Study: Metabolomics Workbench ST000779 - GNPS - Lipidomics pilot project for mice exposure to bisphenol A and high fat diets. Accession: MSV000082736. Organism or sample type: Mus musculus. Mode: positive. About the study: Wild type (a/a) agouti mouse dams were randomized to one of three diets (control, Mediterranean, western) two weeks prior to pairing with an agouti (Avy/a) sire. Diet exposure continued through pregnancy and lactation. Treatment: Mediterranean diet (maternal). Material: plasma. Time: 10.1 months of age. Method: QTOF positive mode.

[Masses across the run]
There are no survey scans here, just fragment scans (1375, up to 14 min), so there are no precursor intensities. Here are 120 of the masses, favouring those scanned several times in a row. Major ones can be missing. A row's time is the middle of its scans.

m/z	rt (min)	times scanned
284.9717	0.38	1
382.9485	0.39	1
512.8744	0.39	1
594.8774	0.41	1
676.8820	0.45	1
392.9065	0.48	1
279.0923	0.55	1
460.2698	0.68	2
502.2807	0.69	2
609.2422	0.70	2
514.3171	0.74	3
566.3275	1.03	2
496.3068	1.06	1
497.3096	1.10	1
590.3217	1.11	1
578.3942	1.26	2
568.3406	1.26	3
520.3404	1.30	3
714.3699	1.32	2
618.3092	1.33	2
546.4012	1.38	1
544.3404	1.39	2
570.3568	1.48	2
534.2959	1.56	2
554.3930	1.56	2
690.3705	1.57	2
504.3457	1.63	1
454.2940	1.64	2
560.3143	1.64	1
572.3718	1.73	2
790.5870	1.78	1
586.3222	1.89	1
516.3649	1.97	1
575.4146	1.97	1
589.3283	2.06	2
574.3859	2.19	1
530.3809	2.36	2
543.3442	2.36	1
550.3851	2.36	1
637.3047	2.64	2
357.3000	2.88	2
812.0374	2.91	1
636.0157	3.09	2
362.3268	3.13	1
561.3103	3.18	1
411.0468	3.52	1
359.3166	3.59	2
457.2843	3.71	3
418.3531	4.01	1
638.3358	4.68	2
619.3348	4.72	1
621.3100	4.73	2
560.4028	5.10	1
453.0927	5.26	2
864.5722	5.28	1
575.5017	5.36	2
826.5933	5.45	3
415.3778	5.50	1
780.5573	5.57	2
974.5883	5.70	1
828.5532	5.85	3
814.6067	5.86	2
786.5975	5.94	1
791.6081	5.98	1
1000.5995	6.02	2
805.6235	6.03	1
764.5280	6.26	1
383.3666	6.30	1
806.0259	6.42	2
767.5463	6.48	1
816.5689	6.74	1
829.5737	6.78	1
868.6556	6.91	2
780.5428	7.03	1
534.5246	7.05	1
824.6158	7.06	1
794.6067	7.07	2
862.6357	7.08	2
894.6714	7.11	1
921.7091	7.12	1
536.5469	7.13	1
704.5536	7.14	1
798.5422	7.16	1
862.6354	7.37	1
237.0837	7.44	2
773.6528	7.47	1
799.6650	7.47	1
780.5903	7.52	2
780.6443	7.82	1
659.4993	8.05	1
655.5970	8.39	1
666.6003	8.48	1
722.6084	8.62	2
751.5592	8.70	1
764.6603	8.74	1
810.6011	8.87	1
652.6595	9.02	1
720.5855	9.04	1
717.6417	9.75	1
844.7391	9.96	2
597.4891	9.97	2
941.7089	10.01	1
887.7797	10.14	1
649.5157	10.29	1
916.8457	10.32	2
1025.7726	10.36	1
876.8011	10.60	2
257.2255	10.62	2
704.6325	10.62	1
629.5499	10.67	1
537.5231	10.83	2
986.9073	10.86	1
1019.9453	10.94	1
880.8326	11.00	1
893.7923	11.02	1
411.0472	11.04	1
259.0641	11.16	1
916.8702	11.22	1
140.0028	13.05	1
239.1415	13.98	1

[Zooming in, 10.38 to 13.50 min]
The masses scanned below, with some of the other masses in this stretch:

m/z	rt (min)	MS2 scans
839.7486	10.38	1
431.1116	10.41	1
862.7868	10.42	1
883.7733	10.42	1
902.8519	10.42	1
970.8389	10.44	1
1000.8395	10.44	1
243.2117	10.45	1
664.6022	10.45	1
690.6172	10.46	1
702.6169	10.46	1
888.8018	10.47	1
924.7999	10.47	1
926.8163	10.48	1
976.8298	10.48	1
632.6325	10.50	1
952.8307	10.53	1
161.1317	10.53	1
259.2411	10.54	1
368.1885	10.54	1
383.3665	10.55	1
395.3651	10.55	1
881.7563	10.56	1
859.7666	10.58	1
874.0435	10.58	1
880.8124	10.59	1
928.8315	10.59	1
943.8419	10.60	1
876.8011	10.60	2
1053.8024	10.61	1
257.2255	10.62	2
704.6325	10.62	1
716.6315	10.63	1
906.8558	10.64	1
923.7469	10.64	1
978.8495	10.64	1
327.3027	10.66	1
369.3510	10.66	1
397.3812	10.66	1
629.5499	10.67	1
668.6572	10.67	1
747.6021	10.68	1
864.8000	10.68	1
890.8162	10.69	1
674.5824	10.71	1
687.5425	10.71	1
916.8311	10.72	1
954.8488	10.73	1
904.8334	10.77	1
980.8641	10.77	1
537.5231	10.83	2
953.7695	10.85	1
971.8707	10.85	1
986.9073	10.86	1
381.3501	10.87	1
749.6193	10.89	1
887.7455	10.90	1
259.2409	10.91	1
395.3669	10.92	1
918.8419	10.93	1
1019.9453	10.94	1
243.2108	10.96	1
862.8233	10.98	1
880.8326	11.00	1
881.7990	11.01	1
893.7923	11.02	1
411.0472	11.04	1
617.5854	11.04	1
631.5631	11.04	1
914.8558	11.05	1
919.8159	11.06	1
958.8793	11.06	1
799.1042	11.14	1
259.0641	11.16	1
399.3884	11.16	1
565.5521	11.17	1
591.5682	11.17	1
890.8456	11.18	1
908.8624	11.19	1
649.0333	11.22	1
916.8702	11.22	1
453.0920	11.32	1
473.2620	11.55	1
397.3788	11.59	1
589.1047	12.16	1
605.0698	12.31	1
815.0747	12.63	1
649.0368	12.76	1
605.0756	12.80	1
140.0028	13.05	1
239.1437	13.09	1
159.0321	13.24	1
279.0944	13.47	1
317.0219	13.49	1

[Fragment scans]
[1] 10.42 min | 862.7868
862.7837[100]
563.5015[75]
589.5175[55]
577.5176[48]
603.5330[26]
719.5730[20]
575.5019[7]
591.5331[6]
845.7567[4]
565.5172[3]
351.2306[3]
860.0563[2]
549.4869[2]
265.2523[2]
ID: triacylglycerol; TG 51:2; C54H100O6; [M+NH4]+. Sum composition; the individual chains are not resolved.
Peak assignments: 563.5015 = C36H67O4+; 575.5019 = C37H67O4+; 577.5176 = C37H69O4+; 589.5175 = C38H69O4+; 591.5331 = C38H71O4+; 603.5330 = C39H71O4+; 845.7567 = C54H101O6+ (NH3 lost); 862.7837 = C54H104NO6+ (precursor)

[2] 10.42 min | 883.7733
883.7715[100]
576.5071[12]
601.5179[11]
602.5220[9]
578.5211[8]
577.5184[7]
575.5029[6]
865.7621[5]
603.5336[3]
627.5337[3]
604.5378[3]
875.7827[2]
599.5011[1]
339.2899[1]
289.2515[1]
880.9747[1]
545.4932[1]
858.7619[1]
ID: Ion formula C57H103O6+; adduct and structure open. Class: Glycerolipids.
Peak assignments: 289.2515 = C20H33O+; 339.2899 = C21H39O3+; 545.4932 = C36H65O3+; 575.5029 = C37H67O4+; 577.5184 = C37H69O4+; 599.5011 = C39H67O4+; 601.5179 = C39H69O4+; 603.5336 = C39H71O4+; 627.5337 = C41H71O4+; 865.7621 = C57H101O5+ (H2O lost); 883.7715 = C57H103O6+ (precursor)

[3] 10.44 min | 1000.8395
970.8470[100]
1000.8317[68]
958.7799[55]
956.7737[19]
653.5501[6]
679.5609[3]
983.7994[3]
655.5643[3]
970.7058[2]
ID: Best ion formula, uncertain: C65H110NO6+. This scan alone may not settle the call.

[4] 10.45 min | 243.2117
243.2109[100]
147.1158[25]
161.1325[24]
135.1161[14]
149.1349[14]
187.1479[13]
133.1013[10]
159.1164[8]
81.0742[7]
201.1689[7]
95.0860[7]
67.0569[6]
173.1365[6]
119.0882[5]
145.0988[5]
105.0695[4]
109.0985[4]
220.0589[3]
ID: Best ion formula, uncertain: C18H27+. This scan alone may not settle the call.

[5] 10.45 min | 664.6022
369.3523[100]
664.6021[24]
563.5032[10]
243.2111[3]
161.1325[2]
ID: Level 3: CE 18:3 | C45H74O2 | [M+NH4]+. Double-bond position and branching are not determined.
Peak assignments: 369.3523 = C27H45+; 563.5032 = C39H65NO+•; 664.6021 = C45H78NO2+ (precursor)

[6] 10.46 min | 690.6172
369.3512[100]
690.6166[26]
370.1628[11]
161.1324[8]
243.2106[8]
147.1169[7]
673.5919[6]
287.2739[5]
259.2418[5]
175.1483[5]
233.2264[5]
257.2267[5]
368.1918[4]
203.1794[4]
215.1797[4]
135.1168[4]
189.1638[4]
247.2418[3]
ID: CE 20:4, C47H76O2, [M+NH4]+; cholesteryl ester by its class-specific fragments. Double-bond position and branching are not determined.
Peak assignments: 147.1169 = C11H15+; 161.1324 = C12H17+; 175.1483 = C13H19+; 233.2264 = C17H29+; 243.2106 = C18H27+; 257.2267 = C19H29+; 259.2418 = C19H31+; 287.2739 = C21H35+; 369.3512 = C27H45+; 673.5919 = C47H77O2+ (NH3 lost); 690.6166 = C47H80NO2+ (precursor)

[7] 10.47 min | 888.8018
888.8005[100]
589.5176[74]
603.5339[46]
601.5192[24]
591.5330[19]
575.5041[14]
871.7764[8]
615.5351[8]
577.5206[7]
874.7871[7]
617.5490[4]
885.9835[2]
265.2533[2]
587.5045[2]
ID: Lipid: TG 53:3 (C56H102O6, [M+NH4]+).
Peak assignments: 575.5041 = C37H67O4+; 577.5206 = C37H69O4+; 589.5176 = C38H69O4+; 591.5330 = C38H71O4+; 601.5192 = C39H69O4+; 603.5339 = C39H71O4+; 615.5351 = C40H71O4+; 617.5490 = C40H73O4+; 871.7764 = C56H103O6+ (NH3 lost); 874.7871 = C55H104NO6+ (CH2 lost); 888.8005 = C56H106NO6+ (precursor)

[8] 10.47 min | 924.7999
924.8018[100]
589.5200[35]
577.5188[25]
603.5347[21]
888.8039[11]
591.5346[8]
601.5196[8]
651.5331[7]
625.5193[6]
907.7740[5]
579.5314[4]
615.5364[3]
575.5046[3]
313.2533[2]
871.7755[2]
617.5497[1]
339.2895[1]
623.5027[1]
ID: Ion formula C59H106NO6+; adduct and structure open. Class: Glycerolipids.
Peak assignments: 313.2533 = C22H33O+; 575.5046 = C37H67O4+; 577.5188 = C37H69O4+; 589.5200 = C38H69O4+; 591.5346 = C38H71O4+; 601.5196 = C39H69O4+; 603.5347 = C39H71O4+; 615.5364 = C40H71O4+; 625.5193 = C41H69O4+; 651.5331 = C43H71O4+; 871.7755 = C56H103O6+ (C3H3N lost); 907.7740 = C59H103O6+ (NH3 lost); 924.8018 = C59H106NO6+ (precursor)

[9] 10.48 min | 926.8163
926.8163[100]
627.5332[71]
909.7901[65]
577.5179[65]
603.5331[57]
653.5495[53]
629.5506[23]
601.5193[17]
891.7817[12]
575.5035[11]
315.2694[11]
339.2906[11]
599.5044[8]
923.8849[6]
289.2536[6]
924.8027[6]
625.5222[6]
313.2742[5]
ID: Lipid: TG 56:5 (C59H104O6, [M+NH4]+). Only the total of carbons and double bonds is known.
Peak assignments: 289.2536 = C20H33O+; 313.2742 = C19H37O3+; 315.2694 = C22H35O+; 339.2906 = C21H39O3+; 575.5035 = C37H67O4+; 577.5179 = C37H69O4+; 599.5044 = C39H67O4+; 601.5193 = C39H69O4+; 603.5331 = C39H71O4+; 625.5222 = C41H69O4+; 627.5332 = C41H71O4+; 629.5506 = C41H73O4+; 653.5495 = C43H73O4+; 891.7817 = C59H103O5+ (H2O + NH3 lost); 909.7901 = C59H105O6+ (NH3 lost); 926.8163 = C59H108NO6+ (precursor)

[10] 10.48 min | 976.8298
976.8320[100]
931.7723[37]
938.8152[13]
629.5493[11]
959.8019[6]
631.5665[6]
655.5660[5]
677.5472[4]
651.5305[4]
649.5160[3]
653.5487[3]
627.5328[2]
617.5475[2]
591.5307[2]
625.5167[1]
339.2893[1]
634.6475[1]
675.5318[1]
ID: Ion formula C63H110NO6+; adduct and structure open. Class: Glycerolipids.
Peak assignments: 617.5475 = C40H73O4+; 627.5328 = C41H71O4+; 629.5493 = C41H73O4+; 631.5665 = C41H75O4+; 649.5160 = C43H69O4+; 653.5487 = C43H73O4+; 655.5660 = C43H75O4+; 677.5472 = C45H73O4+; 931.7723 = C61H103O6+ (C2H7N lost); 938.8152 = C60H108NO6+ (C3H2 lost); 959.8019 = C63H107O6+ (NH3 lost); 976.8320 = C63H110NO6+ (precursor)

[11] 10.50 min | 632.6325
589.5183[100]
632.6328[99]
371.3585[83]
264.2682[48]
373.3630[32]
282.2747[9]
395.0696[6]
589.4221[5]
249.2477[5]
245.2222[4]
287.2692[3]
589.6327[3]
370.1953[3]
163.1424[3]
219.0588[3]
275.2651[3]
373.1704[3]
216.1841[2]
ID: Cer 18:1;O2/24:0, C42H83NO3, [M+H-H2O]+; ceramide by its class-specific fragments. Double-bond positions are not determined.
Peak assignments: 264.2682 = C18H34N+; 632.6328 = C42H82NO2+ (precursor)

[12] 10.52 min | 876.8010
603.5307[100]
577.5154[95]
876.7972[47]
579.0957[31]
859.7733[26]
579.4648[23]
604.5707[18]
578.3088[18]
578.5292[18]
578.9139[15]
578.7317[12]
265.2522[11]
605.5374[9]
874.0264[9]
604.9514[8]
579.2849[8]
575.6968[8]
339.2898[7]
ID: Level 3: TG 52:2 | C55H102O6 | [M+NH4]+.
Peak assignments: 265.2522 = C18H33O+; 339.2898 = C21H39O3+; 579.4648 = C35H63O6+; 604.5707 = C39H74NO3+; 859.7733 = C55H103O6+ (NH3 lost); 876.7972 = C55H106NO6+ (precursor)

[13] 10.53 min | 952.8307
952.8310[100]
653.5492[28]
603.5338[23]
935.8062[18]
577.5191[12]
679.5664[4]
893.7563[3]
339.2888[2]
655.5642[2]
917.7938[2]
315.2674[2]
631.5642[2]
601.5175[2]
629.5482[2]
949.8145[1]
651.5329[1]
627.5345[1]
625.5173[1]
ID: [M+NH4]+ of TG 58:6, C61H106O6 (rule-based lipid annotation).
Peak assignments: 315.2674 = C22H35O+; 339.2888 = C21H39O3+; 577.5191 = C37H69O4+; 601.5175 = C39H69O4+; 603.5338 = C39H71O4+; 629.5482 = C41H73O4+; 631.5642 = C41H75O4+; 653.5492 = C43H73O4+; 655.5642 = C43H75O4+; 679.5664 = C45H75O4+; 893.7563 = C58H101O6+ (C3H9N lost); 917.7938 = C61H105O5+ (H2O + NH3 lost); 935.8062 = C61H107O6+ (NH3 lost); 952.8310 = C61H110NO6+ (precursor)

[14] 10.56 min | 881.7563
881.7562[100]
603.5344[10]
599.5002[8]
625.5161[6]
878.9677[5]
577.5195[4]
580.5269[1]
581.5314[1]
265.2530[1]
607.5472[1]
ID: Comes out with scan 12, and together they fit one molecule, C55H102O6, as [M+NH4]+ there and [M+Na]+ here. So this ion is probably C55H102NaO6+.
Peak assignments: 265.2530 = C18H33O+; 599.5002 = C37H68NaO4+; 607.5472 = C40H72NaO2+; 625.5161 = C39H70NaO4+; 881.7562 = C55H102NaO6+ (precursor)

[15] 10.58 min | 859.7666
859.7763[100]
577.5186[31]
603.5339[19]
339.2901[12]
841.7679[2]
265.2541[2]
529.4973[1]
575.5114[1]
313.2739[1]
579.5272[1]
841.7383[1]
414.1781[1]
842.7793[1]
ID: Ion C55H103O6+, likely [M+H]+ of C55H102O6; structure open. Class: Glycerolipids.
Peak assignments: 265.2541 = C18H33O+; 339.2901 = C21H39O3+; 577.5186 = C37H69O4+; 603.5339 = C39H71O4+; 841.7679 = C55H101O5+ (H2O lost); 859.7763 = C55H103O6+ (precursor)

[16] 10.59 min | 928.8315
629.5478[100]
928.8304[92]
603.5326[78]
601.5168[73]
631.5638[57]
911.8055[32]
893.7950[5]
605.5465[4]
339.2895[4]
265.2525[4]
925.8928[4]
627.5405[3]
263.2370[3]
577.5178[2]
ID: Lipid: TG 56:4 (C59H106O6, [M+NH4]+). Sum composition; the individual chains are not resolved.
Peak assignments: 265.2525 = C18H33O+; 339.2895 = C21H39O3+; 601.5168 = C39H69O4+; 603.5326 = C39H71O4+; 629.5478 = C41H73O4+; 631.5638 = C41H75O4+; 893.7950 = C59H105O5+ (H2O + NH3 lost); 911.8055 = C59H107O6+ (NH3 lost); 928.8304 = C59H110NO6+ (precursor)

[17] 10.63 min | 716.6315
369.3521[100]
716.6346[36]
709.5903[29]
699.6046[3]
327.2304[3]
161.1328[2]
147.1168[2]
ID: CE 22:5, C49H78O2, [M+NH4]+; cholesteryl ester by its class-specific fragments.
Peak assignments: 369.3521 = C27H45+; 716.6346 = C49H82NO2+ (precursor)

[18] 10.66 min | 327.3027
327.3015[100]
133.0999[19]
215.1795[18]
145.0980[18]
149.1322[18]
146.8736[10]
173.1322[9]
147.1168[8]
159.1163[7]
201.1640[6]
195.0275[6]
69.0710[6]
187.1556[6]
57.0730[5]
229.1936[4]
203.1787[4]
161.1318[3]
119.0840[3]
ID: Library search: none. Formula: undetermined. Small ions: 149.1322 C11H17+, 147.1168 C11H15+, 69.0710 C5H9+.

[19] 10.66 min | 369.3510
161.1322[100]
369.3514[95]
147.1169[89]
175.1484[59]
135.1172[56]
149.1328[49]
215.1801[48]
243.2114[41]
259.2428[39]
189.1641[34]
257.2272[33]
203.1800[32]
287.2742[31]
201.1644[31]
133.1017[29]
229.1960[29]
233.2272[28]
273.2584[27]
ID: Ion formula C27H45+; adduct and structure open. Class: Steroids and steroid derivatives.
Peak assignments: 133.1017 = C10H13+; 135.1172 = C10H15+; 147.1169 = C11H15+; 149.1328 = C11H17+; 161.1322 = C12H17+; 175.1484 = C13H19+ (C14H26 lost); 189.1641 = C14H21+ (C13H24 lost); 201.1644 = C15H21+ (C12H24 lost); 203.1800 = C15H23+ (C12H22 lost); 215.1801 = C16H23+ (C11H22 lost); 229.1960 = C17H25+ (C10H20 lost); 233.2272 = C17H29+ (C10H16 lost); 243.2114 = C18H27+ (C9H18 lost); 257.2272 = C19H29+ (C8H16 lost); 259.2428 = C19H31+ (C8H14 lost); 273.2584 = C20H33+ (C7H12 lost); 287.2742 = C21H35+ (C6H10 lost); 369.3514 = C27H45+ (precursor)

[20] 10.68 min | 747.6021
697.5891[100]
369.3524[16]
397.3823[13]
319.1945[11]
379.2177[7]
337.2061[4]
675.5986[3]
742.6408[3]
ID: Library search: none. Ranked ion formulas (unconfirmed): C41H84N2O7P+ 0.48.

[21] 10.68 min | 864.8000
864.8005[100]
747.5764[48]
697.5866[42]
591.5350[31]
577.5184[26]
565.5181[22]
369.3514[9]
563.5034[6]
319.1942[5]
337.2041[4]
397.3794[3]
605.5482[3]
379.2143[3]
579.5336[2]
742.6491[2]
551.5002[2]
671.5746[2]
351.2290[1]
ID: triacylglycerol; TG 51:1; C54H102O6; [M+NH4]+. Sum composition; the individual chains are not resolved.
Peak assignments: 369.3514 = C27H45+; 563.5034 = C36H67O4+; 565.5181 = C36H69O4+; 577.5184 = C37H69O4+; 579.5336 = C37H71O4+; 591.5350 = C38H71O4+; 605.5482 = C39H73O4+; 864.8005 = C54H106NO6+ (precursor)

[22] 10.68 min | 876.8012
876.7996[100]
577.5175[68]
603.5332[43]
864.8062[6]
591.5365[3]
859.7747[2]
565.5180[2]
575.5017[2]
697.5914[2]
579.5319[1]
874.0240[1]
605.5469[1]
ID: triacylglycerol; TG 52:2; C55H102O6; [M+NH4]+.
Peak assignments: 577.5175 = C37H69O4+; 591.5365 = C38H71O4+; 603.5332 = C39H71O4+; 876.7996 = C55H106NO6+ (precursor)

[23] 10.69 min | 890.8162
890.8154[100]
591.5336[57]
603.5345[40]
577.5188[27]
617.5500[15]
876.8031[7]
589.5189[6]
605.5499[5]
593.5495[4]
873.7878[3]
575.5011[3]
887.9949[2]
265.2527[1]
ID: [M+NH4]+ of TG 53:2, C56H104O6 (rule-based lipid annotation).
Peak assignments: 575.5011 = C37H67O4+; 577.5188 = C37H69O4+; 589.5189 = C38H69O4+; 591.5336 = C38H71O4+; 593.5495 = C38H73O4+; 603.5345 = C39H71O4+; 605.5499 = C39H73O4+; 617.5500 = C40H73O4+; 873.7878 = C56H105O6+ (NH3 lost); 876.8031 = C55H106NO6+ (CH2 lost); 890.8154 = C56H108NO6+ (precursor)

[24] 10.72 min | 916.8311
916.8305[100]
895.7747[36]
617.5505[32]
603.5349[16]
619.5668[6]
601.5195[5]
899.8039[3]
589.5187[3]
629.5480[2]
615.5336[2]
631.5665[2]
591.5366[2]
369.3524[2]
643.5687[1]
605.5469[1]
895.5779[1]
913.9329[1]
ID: triacylglycerol; TG 55:3; C58H106O6; [M+NH4]+. Only the total of carbons and double bonds is known.
Peak assignments: 369.3524 = C27H45+; 589.5187 = C38H69O4+; 591.5366 = C38H71O4+; 601.5195 = C39H69O4+; 603.5349 = C39H71O4+; 615.5336 = C40H71O4+; 617.5505 = C40H73O4+; 619.5668 = C40H75O4+; 629.5480 = C41H73O4+; 631.5665 = C41H75O4+; 899.8039 = C58H107O6+ (NH3 lost); 916.8305 = C58H110NO6+ (precursor)

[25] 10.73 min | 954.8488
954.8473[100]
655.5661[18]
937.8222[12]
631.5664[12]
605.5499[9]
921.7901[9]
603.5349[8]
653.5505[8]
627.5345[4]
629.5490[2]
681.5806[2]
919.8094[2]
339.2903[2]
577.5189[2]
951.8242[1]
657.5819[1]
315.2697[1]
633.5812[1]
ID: Lipid: TG 58:5 (C61H108O6, [M+NH4]+). Only the total of carbons and double bonds is known.
Peak assignments: 315.2697 = C22H35O+; 339.2903 = C21H39O3+; 577.5189 = C37H69O4+; 603.5349 = C39H71O4+; 605.5499 = C39H73O4+; 627.5345 = C41H71O4+; 629.5490 = C41H73O4+; 631.5664 = C41H75O4+; 633.5812 = C41H77O4+; 653.5505 = C43H73O4+; 655.5661 = C43H75O4+; 657.5819 = C43H77O4+; 681.5806 = C45H77O4+; 919.8094 = C61H107O5+ (H2O + NH3 lost); 937.8222 = C61H109O6+ (NH3 lost); 954.8473 = C61H112NO6+ (precursor)

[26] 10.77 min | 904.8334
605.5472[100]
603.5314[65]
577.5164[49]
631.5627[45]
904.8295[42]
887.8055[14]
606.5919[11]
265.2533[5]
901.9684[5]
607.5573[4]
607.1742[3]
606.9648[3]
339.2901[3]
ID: Level 3: TG 54:2 | C57H106O6 | [M+NH4]+. Only the total of carbons and double bonds is known.
Peak assignments: 265.2533 = C18H33O+; 577.5164 = C37H69O4+; 605.5472 = C39H73O4+; 887.8055 = C57H107O6+ (NH3 lost); 904.8295 = C57H110NO6+ (precursor)

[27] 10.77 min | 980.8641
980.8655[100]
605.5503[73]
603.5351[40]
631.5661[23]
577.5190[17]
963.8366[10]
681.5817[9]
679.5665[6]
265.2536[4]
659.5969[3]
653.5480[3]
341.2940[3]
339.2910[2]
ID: triacylglycerol; TG 60:6; C63H110O6; [M+NH4]+. Only the total of carbons and double bonds is known.
Peak assignments: 265.2536 = C18H33O+; 577.5190 = C37H69O4+; 603.5351 = C39H71O4+; 605.5503 = C39H73O4+; 631.5661 = C41H75O4+; 679.5665 = C45H75O4+; 681.5817 = C45H77O4+; 963.8366 = C63H111O6+ (NH3 lost); 980.8655 = C63H114NO6+ (precursor)

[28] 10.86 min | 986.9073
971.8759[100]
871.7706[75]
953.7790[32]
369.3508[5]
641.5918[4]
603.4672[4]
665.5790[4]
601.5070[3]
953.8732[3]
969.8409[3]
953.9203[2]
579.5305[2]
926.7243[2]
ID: Best ion formula, uncertain: C63H120NO6+.

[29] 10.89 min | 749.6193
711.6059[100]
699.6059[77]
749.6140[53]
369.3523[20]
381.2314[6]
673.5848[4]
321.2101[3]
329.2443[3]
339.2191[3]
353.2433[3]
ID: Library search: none. Ranked ion formulas (unconfirmed): C41H86N2O7P+ 0.08.

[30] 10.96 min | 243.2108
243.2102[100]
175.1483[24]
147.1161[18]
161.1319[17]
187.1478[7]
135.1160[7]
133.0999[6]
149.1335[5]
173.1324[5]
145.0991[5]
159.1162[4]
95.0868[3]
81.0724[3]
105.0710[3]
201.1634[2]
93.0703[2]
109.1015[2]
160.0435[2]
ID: Ion formula C18H27+; adduct and structure open.
Peak assignments: 93.0703 = C7H9+ (C11H18 lost); 95.0868 = C7H11+ (C11H16 lost); 105.0710 = C8H9+ (C10H18 lost); 109.1015 = C8H13+ (C10H14 lost); 135.1160 = C10H15+ (C8H12 lost); 147.1161 = C11H15+ (C7H12 lost); 149.1335 = C11H17+ (C7H10 lost); 159.1162 = C12H15+ (C6H12 lost); 161.1319 = C12H17+ (C6H10 lost); 173.1324 = C13H17+ (C5H10 lost); 175.1483 = C13H19+ (C5H8 lost); 187.1478 = C14H19+ (C4H8 lost); 201.1634 = C15H21+ (C3H6 lost); 243.2102 = C18H27+ (precursor)

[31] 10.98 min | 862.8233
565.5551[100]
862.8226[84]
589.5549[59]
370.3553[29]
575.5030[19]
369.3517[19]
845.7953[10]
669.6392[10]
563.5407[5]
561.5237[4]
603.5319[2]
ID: Level 3: C55H104O5 | [M+NH4]+ | TG O-52:2 or isomer. Sum composition; the individual chains are not resolved. (ether triacylglycerol).
Peak assignments: 565.5551 = C37H73O3+; 862.8226 = C55H108NO5+ (precursor)

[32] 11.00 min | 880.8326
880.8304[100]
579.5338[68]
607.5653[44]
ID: Ion C55H110NO6+, likely [M+NH4]+ of C55H106O6; structure open. Class: Glycerolipids.
Peak assignments: 579.5338 = C37H71O4+; 607.5653 = C39H75O4+; 880.8304 = C55H110NO6+ (precursor)

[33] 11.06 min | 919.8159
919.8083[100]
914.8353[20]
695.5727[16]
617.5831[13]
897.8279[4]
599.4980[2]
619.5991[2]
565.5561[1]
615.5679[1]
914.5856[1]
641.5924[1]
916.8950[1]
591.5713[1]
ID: Best ion formula, uncertain: C59H108NaO5+. Another ion of the same compound would help confirm this.

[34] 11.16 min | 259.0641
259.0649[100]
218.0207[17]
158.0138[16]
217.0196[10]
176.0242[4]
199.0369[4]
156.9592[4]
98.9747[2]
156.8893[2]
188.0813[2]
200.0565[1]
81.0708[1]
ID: Reads as iron adduct ion (FeC13H17NO+).

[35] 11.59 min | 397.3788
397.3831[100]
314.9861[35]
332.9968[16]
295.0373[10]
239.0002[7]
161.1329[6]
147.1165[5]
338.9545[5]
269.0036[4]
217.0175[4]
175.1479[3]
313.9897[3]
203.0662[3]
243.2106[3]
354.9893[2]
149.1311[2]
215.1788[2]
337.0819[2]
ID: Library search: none. Formula: undetermined. Small ions: 161.1329 C12H17+, 147.1165 C11H15+.

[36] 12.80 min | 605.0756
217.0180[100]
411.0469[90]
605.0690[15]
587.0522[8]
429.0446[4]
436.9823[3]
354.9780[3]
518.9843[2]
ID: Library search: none. Ranked ion formulas (unconfirmed): C19H26O20P+ 0.25.

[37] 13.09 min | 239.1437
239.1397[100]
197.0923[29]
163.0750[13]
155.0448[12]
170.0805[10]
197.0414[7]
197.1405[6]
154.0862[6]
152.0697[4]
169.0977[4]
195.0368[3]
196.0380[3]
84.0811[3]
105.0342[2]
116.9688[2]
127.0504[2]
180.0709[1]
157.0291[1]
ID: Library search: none. Formula: undetermined.

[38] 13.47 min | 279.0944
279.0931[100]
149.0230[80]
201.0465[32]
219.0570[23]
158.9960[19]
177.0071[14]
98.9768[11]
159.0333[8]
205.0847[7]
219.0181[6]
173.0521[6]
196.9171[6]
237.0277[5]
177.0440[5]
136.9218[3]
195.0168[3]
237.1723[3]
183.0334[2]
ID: Ion formula C18H16OP+; adduct and structure open. Some main peaks are unassigned, so the spectrum may be mixed.

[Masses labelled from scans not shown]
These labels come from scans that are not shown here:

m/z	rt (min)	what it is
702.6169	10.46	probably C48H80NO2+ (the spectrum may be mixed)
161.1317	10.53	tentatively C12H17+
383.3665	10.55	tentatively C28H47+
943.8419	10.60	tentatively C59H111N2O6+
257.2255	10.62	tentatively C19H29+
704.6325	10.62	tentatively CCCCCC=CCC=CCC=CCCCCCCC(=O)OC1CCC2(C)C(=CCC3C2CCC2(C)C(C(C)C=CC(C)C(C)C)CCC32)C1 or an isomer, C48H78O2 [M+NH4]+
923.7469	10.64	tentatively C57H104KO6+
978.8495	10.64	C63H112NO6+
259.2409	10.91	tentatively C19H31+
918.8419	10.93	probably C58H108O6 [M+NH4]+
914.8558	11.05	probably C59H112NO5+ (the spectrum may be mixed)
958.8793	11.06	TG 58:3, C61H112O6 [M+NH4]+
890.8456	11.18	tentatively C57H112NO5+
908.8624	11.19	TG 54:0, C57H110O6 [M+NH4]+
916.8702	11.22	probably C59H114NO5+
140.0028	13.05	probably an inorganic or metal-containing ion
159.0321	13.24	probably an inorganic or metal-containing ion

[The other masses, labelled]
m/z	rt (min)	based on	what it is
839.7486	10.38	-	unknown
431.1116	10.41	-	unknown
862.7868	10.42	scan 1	TG 51:2, C54H100O6 [M+NH4]+
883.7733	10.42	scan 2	C57H103O6+
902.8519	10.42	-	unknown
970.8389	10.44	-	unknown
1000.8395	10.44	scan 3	tentatively C65H110NO6+
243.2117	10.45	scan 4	tentatively C18H27+
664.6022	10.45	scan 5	CE 18:3, C45H74O2 [M+NH4]+
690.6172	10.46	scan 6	CE 20:4, C47H76O2 [M+NH4]+
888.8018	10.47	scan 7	TG 53:3, C56H102O6 [M+NH4]+
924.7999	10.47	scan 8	C59H106NO6+
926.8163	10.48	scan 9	TG 56:5, C59H104O6 [M+NH4]+
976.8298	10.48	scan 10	C63H110NO6+
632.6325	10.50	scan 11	Cer 18:1;O2/24:0, C42H83NO3 [M+H-H2O]+
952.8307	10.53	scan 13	TG 58:6, C61H106O6 [M+NH4]+
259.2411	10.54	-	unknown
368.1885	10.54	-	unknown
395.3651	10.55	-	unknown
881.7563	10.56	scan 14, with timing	probably [M+Na]+ of the molecule that gives 876.8011 (TG 52:2)
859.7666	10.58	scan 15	probably C55H102O6 [M+H]+
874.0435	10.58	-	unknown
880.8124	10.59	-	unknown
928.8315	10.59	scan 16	TG 56:4, C59H106O6 [M+NH4]+
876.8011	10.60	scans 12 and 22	TG 52:2, C55H102O6 [M+NH4]+
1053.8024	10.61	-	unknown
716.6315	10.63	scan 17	CE 22:5, C49H78O2 [M+NH4]+
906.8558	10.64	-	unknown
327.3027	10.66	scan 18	unknown
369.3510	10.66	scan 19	C27H45+
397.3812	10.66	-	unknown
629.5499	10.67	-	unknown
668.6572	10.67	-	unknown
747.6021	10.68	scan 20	unknown
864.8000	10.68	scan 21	TG 51:1, C54H102O6 [M+NH4]+
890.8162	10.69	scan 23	TG 53:2, C56H104O6 [M+NH4]+
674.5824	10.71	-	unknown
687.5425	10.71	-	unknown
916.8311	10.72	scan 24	TG 55:3, C58H106O6 [M+NH4]+
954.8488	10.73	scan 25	TG 58:5, C61H108O6 [M+NH4]+
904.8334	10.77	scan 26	TG 54:2, C57H106O6 [M+NH4]+
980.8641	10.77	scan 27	TG 60:6, C63H110O6 [M+NH4]+
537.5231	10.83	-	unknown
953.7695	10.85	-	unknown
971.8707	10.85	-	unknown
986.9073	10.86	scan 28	tentatively C63H120NO6+
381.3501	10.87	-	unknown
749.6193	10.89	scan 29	unknown
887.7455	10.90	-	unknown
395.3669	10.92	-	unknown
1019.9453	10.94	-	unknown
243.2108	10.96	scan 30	C18H27+
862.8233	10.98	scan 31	tentatively TG O-52:2 or an isomer, C55H104O5 [M+NH4]+
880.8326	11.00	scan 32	probably C55H106O6 [M+NH4]+
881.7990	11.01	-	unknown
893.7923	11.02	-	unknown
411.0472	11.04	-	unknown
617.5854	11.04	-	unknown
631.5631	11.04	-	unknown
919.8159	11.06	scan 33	tentatively C59H108NaO5+
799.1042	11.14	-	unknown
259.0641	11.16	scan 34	probably an iron adduct ion
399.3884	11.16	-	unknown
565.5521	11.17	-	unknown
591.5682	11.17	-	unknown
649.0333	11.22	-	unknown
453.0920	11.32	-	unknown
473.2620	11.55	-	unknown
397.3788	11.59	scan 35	unknown
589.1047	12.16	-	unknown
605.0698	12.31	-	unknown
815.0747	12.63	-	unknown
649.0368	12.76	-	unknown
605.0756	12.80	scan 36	unknown
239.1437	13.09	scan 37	unknown
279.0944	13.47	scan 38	probably C18H16OP+ (the spectrum may be mixed)
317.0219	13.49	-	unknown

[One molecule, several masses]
- At 10.60 min, 2 masses probably come from one molecule, TG 52:2 (C55H102O6): 876.8011 [M+NH4]+ and 881.7563 [M+Na]+.